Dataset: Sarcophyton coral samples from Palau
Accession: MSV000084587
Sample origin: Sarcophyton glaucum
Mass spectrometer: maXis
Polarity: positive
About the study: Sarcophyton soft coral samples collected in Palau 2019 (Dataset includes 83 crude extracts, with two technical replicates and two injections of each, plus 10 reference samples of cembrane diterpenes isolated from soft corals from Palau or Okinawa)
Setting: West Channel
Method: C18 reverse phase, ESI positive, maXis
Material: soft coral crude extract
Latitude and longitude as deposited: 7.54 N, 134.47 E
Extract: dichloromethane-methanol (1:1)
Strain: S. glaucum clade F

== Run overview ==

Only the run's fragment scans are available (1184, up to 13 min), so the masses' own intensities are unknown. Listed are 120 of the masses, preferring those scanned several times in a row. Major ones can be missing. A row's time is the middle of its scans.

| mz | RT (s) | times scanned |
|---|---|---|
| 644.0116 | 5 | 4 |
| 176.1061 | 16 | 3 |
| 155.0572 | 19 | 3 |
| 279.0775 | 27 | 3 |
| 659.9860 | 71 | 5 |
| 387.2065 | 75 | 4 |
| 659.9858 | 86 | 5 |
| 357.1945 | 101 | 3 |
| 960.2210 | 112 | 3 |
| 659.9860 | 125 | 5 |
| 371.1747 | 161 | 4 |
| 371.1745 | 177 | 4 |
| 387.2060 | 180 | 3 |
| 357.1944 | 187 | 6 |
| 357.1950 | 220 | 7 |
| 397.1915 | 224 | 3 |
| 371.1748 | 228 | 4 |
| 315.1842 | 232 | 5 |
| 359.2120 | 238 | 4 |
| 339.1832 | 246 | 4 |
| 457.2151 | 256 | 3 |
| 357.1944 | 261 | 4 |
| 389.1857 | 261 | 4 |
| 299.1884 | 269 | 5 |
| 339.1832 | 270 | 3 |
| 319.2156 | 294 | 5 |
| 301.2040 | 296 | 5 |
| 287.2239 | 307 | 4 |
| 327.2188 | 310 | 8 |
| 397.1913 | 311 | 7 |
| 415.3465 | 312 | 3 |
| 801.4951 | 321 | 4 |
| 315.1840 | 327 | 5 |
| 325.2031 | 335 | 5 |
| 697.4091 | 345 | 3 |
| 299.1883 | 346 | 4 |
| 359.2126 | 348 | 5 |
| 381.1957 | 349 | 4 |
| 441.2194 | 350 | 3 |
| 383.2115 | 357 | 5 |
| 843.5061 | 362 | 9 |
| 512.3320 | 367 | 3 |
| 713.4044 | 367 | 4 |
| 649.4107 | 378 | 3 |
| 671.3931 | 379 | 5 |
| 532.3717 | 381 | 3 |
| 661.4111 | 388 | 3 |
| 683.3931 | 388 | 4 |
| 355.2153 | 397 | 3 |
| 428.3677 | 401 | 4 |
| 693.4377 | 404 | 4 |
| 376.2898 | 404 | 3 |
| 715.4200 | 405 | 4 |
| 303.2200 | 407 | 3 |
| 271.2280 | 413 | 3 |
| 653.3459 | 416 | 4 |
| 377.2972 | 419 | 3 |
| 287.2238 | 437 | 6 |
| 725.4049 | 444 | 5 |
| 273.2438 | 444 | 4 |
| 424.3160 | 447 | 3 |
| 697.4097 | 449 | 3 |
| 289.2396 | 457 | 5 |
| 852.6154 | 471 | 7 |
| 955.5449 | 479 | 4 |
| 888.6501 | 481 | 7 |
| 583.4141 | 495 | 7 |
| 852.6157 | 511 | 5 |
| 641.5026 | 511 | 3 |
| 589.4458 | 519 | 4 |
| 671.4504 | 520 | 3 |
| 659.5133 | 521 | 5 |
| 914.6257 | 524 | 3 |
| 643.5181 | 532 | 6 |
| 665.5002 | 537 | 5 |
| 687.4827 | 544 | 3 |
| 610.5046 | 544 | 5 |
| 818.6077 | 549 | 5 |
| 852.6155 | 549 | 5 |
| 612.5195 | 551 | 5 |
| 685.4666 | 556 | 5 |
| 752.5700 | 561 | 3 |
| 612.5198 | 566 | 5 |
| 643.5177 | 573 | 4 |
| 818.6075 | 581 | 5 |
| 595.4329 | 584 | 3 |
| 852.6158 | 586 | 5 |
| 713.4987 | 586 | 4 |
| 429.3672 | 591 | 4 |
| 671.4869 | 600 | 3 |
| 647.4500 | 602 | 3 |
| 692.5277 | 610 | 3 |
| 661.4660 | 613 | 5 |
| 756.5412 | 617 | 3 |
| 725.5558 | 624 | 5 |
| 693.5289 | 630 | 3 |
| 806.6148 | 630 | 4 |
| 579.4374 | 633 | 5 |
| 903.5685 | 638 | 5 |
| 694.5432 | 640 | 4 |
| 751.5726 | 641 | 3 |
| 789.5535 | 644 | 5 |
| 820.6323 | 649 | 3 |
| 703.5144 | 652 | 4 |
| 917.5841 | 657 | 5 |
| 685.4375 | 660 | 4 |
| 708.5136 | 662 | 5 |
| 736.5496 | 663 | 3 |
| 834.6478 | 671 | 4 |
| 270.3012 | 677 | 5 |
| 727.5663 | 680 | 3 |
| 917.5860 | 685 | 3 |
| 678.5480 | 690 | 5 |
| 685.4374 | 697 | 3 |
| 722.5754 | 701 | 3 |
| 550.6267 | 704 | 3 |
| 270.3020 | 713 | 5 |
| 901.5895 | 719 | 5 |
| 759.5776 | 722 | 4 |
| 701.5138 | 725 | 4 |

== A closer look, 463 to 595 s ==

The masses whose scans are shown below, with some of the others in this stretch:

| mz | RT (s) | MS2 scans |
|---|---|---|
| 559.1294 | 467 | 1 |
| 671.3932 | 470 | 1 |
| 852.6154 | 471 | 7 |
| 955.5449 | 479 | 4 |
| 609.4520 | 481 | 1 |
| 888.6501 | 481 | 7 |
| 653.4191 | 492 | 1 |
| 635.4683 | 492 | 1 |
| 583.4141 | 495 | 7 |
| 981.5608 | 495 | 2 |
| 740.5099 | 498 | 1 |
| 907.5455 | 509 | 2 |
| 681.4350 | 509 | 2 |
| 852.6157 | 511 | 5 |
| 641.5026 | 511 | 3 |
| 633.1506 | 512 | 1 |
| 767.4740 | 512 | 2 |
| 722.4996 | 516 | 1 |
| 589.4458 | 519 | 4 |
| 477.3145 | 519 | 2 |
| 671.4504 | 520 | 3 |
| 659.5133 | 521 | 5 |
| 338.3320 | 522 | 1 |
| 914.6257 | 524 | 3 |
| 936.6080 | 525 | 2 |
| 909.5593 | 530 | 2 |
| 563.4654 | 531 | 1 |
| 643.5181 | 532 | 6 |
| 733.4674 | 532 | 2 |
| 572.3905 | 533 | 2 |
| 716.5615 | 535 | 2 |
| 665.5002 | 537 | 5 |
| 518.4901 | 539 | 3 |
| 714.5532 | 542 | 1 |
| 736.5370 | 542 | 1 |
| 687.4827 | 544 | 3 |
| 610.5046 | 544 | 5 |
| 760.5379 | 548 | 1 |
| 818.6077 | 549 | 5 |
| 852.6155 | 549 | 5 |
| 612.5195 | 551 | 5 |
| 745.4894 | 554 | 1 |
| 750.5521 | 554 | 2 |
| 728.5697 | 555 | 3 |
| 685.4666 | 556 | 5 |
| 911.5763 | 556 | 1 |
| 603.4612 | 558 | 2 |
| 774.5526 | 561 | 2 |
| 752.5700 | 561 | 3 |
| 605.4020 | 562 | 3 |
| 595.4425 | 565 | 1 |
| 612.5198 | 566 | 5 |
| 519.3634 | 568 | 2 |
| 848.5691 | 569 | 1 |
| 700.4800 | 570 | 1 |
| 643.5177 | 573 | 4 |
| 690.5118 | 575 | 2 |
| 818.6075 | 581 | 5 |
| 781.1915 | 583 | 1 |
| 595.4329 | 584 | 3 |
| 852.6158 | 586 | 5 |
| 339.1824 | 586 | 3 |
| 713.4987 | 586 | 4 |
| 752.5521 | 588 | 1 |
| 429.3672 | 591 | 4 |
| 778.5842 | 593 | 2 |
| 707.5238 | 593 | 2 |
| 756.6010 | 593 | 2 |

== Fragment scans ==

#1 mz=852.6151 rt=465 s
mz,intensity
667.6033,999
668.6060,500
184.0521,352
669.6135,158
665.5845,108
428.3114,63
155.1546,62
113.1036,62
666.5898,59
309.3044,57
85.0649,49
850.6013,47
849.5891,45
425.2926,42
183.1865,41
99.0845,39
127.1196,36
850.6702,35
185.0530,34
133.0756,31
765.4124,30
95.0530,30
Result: Ion formula probably C48H87NO9P+. (p = 0.52).
Assigned peaks:
85.0649 C5H9O+
667.6033 C45H79O3+ (loss of C3H8NO6P)

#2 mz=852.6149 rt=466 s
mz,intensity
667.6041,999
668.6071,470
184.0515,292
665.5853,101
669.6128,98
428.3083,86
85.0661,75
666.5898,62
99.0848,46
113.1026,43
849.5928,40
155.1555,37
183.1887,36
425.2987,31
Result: Ion formula probably C48H87NO9P+. (p = 0.52).
Assigned peaks:
667.6041 C45H79O3+ (loss of C3H8NO6P)

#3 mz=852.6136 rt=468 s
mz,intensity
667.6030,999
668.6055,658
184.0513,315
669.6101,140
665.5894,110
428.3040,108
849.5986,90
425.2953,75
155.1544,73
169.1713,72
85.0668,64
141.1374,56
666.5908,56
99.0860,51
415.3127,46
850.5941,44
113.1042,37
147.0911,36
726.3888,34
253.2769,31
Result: Ion formula probably C48H87NO9P+. (p = 0.52).
Assigned peaks:
667.6030 C45H79O3+ (loss of C3H8NO6P)

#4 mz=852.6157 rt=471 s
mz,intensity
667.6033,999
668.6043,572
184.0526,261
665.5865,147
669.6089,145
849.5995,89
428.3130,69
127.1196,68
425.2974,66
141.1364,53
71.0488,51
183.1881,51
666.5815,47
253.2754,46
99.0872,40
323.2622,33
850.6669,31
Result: Ion formula probably C48H87NO9P+. (p = 0.52).
Assigned peaks:
71.0488 C4H7O+
428.3130 C20H47NO6P+
667.6033 C45H79O3+ (loss of C3H8NO6P)

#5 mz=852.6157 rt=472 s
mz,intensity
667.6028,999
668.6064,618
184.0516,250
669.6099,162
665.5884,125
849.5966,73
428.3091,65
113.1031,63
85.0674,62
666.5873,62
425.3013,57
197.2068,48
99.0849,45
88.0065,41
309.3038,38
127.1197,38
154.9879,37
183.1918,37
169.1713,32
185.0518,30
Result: Ion formula probably C48H87NO9P+. (p = 0.52).
Assigned peaks:
425.3013 C21H46O6P+
665.5884 C45H77O3+ (loss of C3H10NO6P)
667.6028 C45H79O3+ (loss of C3H8NO6P)

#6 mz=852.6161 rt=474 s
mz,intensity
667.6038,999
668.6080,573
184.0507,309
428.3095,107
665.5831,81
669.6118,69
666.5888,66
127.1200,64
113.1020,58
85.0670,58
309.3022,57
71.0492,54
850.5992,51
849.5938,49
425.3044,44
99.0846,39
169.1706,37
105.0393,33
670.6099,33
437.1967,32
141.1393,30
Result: Ion formula probably C48H87NO9P+. (p = 0.52).
Assigned peaks:
71.0492 C4H7O+
425.3044 C28H41O3+
665.5831 C38H82O6P+ (loss of C10H5NO3)
667.6038 C45H79O3+ (loss of C3H8NO6P)
668.6080 C41H83NO3P+ (loss of C7H4O6)

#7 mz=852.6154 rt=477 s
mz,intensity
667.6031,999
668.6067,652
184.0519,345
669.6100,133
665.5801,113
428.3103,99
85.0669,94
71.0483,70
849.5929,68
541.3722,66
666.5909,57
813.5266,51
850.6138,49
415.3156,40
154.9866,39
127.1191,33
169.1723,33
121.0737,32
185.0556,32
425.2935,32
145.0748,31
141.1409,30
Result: Ion formula probably C48H87NO9P+. (p = 0.52).
Assigned peaks:
71.0483 C4H7O+
667.6031 C45H79O3+ (loss of C3H8NO6P)

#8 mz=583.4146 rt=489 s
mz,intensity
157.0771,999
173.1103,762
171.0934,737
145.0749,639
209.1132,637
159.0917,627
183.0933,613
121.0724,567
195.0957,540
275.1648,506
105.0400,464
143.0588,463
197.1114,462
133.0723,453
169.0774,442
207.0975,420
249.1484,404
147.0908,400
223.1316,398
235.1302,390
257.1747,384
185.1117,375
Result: Fragments with one fitting formula: 159.0917 C10H11N2+. Commonly read as 159.0917 (tryptophan immonium), though other structures fit.

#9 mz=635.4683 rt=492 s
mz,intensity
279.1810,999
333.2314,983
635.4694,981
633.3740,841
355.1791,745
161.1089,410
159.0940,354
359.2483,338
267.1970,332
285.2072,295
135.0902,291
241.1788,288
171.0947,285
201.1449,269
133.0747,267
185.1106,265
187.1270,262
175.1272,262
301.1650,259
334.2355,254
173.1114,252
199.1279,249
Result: Unknown.

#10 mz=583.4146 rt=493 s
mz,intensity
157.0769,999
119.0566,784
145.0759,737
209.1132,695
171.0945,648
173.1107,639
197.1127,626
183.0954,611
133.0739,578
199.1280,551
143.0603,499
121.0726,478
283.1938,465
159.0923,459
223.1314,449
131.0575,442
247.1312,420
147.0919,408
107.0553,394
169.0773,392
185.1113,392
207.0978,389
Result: Fragments with one fitting formula: 147.0919 C9H11N2+, 145.0759 C9H9N2+, 143.0603 C9H7N2+.

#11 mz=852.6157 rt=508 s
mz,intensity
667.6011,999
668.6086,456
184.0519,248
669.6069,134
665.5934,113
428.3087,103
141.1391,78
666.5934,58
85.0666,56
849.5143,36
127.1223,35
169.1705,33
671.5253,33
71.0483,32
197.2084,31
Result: Ion formula probably C48H87NO9P+. (p = 0.52).
Assigned peaks:
666.5934 C41H81NO3P+ (loss of C7H6O6)
667.6011 C45H79O3+ (loss of C3H8NO6P)
668.6086 C41H83NO3P+ (loss of C7H4O6)

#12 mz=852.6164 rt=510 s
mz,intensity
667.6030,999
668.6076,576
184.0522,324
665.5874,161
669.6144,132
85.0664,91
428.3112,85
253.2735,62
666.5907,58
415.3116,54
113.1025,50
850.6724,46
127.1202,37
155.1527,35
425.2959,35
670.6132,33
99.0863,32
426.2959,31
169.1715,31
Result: Ion formula probably C48H87NO9P+. (p = 0.52).
Assigned peaks:
665.5874 C45H77O3+ (loss of C3H10NO6P)
667.6030 C45H79O3+ (loss of C3H8NO6P)

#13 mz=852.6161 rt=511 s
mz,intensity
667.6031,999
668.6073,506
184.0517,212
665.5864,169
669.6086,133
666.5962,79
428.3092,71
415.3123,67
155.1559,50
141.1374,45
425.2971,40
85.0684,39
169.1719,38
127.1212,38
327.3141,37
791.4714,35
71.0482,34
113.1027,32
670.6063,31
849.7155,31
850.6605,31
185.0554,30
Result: Ion formula probably C48H87NO9P+. (p = 0.52).
Assigned peaks:
666.5962 C41H81NO3P+ (loss of C7H6O6)
667.6031 C45H79O3+ (loss of C3H8NO6P)

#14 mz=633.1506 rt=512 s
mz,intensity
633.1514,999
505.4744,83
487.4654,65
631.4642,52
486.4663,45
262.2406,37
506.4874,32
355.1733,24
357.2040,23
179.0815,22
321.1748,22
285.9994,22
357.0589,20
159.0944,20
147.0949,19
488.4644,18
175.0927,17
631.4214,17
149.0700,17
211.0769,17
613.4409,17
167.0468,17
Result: No annotation.

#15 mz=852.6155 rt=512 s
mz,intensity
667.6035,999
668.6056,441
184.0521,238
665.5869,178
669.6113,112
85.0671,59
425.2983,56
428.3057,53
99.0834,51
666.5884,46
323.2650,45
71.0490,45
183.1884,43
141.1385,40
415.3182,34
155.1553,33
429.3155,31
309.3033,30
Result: Ion formula probably C48H87NO9P+. (p = 0.52).
Assigned peaks:
71.0490 C4H7O+
665.5869 C45H77O3+ (loss of C3H10NO6P)
667.6035 C45H79O3+ (loss of C3H8NO6P)

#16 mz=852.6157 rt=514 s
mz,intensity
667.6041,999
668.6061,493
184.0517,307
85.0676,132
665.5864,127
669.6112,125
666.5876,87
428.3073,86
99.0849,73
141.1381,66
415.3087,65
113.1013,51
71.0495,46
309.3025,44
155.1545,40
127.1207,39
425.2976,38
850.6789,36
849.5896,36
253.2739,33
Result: Ion formula probably C48H87NO9P+. (p = 0.52).
Assigned peaks:
71.0495 C4H7O+
667.6041 C45H79O3+ (loss of C3H8NO6P)

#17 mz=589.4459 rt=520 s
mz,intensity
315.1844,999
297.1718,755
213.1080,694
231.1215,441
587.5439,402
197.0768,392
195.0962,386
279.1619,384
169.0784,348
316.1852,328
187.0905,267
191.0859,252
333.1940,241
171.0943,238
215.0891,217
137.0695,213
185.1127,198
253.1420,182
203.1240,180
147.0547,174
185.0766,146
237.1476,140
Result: No annotation.

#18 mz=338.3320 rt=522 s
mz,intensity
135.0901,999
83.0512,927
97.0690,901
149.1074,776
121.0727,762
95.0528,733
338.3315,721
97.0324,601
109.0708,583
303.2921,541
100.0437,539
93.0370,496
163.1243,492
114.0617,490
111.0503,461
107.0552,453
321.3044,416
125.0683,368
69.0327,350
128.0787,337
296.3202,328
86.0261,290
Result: Precursor loses NH3 to 321.3044, C2H2O to 296.3202.

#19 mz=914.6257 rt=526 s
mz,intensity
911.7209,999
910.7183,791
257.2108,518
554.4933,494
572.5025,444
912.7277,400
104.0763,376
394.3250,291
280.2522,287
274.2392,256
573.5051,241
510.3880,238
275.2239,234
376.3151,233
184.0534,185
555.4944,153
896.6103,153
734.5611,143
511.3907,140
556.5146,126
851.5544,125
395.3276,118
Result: Precursor loses C6H12O6 to 734.5611.

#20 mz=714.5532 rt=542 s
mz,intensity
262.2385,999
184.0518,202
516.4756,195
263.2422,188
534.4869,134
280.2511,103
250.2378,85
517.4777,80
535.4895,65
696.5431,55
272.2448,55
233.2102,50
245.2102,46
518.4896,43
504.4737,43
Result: A weak lead: HexCer 34:2;O3, C40H75NO9, [M+H]+. (p = 0.51).
Assigned peaks:
184.0518 C12H8O2+•
233.2102 C13H29O3+
245.2102 C14H29O3+
262.2385 C14H32NO3+
534.4869 C34H64NO3+ (loss of C6H12O6)
696.5431 C40H74NO8+ (loss of H2O)

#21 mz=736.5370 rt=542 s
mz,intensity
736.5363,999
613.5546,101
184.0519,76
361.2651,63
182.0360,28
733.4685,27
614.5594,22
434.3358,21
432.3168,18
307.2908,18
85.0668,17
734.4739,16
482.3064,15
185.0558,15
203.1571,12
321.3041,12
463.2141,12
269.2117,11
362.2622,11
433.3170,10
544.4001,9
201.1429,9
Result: Comes out with scan 20, and together they fit one molecule, C40H75NO9, as [M+H]+ there and [M+Na]+ here. So this ion is probably C40H75NNaO9+.

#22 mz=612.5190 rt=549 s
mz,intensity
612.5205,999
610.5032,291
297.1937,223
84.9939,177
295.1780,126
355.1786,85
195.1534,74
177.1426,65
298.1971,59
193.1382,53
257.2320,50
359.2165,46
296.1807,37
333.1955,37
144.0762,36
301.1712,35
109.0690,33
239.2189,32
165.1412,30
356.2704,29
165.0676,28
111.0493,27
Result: Fragments with one fitting formula: 144.0762 C5H10N3O2+.

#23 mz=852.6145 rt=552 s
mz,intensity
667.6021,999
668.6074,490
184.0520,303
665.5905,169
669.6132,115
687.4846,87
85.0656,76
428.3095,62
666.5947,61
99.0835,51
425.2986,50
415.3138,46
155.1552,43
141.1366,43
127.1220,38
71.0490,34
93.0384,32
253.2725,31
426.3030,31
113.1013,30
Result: Ion formula probably C48H87NO9P+. (p = 0.52).
Assigned peaks:
85.0656 C5H9O+
667.6021 C45H79O3+ (loss of C3H8NO6P)

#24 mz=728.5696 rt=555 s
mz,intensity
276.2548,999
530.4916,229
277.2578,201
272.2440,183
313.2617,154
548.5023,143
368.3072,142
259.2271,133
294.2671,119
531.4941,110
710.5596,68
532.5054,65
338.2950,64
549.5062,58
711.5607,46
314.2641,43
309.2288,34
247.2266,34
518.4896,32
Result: Ion formula probably C41H78NO9+. A better scan would help confirm this.

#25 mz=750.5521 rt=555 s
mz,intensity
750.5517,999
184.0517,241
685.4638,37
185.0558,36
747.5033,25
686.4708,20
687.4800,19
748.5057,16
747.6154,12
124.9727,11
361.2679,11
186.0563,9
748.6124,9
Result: Likely the lipid HexCer 35:2;O3 (C41H77NO9, [M+Na]+). This ion alone may not settle the call. (p = 0.72).
Assigned peaks:
184.0517 C12H8O2+•
750.5517 precursor

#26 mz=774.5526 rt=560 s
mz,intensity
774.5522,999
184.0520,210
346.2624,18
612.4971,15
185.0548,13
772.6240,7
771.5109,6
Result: Likely the lipid HexCer 37:4;O3 (C43H77NO9, [M+Na]+). A better scan would help confirm this. (p = 0.76).
Assigned peaks:
184.0520 C12H8O2+•
612.4971 C37H67NNaO4+ (loss of C6H10O5)
774.5522 precursor

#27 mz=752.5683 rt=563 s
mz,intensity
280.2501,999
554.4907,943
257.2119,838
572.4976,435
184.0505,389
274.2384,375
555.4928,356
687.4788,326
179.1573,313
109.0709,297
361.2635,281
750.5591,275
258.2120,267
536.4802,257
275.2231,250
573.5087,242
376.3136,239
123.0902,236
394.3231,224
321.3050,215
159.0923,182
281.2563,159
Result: Comes out with scan 26, and the two masses fit one molecule, C43H77NO9, as [M+Na]+ there and [M+H]+ here. So this ion is probably C43H78NO9+.

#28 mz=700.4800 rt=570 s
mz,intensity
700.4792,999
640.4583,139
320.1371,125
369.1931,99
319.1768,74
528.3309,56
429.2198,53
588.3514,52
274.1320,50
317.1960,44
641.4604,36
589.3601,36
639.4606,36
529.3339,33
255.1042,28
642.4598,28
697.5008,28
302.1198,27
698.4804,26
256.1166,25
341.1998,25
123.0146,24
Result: Ion formula probably C41H66NO8+. A better scan would help confirm this.

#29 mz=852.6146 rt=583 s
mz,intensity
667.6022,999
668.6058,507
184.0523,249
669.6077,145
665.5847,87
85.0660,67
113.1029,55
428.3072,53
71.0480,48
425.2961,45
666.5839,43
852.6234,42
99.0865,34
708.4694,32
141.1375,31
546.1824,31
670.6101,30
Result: Ion formula probably C48H87NO9P+. (p = 0.52).
Assigned peaks:
666.5839 C44H76NO3+ (loss of C4H11O6P)
667.6022 C45H79O3+ (loss of C3H8NO6P)

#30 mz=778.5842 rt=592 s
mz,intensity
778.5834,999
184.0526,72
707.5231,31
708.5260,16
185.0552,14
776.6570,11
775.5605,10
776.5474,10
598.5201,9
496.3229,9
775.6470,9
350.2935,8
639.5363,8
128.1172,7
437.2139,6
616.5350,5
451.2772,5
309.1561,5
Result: Ion formula probably C43H81NNaO9+. This ion alone may not settle the call. (p = 0.63).
Assigned peaks:
184.0526 C12H8O2+•
437.2139 C21H34NaO8+
496.3229 C25H47NNaO7+
639.5363 C42H71O4+
778.5834 precursor

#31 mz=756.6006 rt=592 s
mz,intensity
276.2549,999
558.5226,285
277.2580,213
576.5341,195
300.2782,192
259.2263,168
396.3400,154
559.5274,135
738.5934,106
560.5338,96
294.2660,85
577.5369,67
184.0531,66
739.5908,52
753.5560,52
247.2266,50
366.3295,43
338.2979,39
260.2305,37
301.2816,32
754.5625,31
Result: Ion formula probably C43H82NO9+. A better scan would help confirm this.

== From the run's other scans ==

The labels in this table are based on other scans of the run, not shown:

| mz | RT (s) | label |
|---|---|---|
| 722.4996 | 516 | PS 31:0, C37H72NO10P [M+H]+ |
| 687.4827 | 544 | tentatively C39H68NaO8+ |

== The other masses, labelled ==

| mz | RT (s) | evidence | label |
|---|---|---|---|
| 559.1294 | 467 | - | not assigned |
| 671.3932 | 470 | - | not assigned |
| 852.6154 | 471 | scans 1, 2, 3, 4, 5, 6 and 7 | tentatively C48H87NO9P+ |
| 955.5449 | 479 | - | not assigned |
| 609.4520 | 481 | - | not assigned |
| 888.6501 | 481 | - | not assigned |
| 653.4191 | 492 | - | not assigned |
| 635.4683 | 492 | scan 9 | not assigned |
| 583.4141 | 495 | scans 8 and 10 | not assigned |
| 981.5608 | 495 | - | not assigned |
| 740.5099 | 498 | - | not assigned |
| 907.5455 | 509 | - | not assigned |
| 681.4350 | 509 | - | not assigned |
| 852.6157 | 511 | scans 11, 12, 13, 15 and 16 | tentatively C48H87NO9P+ |
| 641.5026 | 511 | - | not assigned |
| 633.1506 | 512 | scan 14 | not assigned |
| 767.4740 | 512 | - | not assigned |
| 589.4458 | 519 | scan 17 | not assigned |
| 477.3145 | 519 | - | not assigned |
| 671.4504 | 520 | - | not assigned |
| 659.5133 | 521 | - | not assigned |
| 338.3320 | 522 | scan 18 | not assigned |
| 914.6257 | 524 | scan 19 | not assigned |
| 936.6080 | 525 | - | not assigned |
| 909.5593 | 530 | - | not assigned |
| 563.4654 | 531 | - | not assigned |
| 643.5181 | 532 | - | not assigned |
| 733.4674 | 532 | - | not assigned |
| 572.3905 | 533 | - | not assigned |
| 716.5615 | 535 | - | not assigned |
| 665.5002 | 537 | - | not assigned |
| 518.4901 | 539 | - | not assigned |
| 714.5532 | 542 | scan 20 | tentatively HexCer 34:2;O3, C40H75NO9 [M+H]+ |
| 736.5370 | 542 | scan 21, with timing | probably [M+Na]+ of the molecule that gives 714.5532 (tentatively HexCer 34:2;O3) |
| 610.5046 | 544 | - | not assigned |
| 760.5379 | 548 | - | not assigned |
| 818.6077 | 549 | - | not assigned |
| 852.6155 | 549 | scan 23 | tentatively C48H87NO9P+ |
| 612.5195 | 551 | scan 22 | not assigned |
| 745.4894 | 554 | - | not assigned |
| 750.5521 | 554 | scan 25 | likely HexCer 35:2;O3, C41H77NO9 [M+Na]+ |
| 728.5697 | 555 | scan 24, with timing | probably [M+H]+ of the molecule that gives 750.5521 (likely HexCer 35:2;O3) |
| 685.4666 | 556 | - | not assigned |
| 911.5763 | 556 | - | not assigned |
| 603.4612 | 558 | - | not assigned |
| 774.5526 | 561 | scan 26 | likely HexCer 37:4;O3, C43H77NO9 [M+Na]+ |
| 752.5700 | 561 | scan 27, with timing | probably [M+H]+ of the molecule that gives 774.5526 (likely HexCer 37:4;O3) |
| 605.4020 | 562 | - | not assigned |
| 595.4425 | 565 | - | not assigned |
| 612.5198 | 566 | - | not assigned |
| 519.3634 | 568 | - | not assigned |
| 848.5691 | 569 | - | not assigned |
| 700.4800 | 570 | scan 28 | tentatively C41H66NO8+ |
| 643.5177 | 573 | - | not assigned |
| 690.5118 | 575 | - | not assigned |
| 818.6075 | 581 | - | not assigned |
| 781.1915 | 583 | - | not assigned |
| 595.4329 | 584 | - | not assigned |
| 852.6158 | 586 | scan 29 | tentatively C48H87NO9P+ |
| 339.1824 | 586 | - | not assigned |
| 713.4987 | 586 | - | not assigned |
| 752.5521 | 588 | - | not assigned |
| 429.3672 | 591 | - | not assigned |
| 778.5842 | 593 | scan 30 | tentatively C43H81NNaO9+ |
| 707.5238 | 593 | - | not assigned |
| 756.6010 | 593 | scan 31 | tentatively C43H82NO9+ |

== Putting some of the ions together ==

- At 542 s, 2 masses probably come from one molecule, tentatively HexCer 34:2;O3 (C40H75NO9): 714.5532 [M+H]+ and 736.5370 [M+Na]+.
- At 554 s, 2 masses probably come from one molecule, likely HexCer 35:2;O3 (C41H77NO9): 750.5521 [M+Na]+ and 728.5697 [M+H]+.
- At 561 s, 2 masses probably come from one molecule, likely HexCer 37:4;O3 (C43H77NO9): 774.5526 [M+Na]+ and 752.5700 [M+H]+.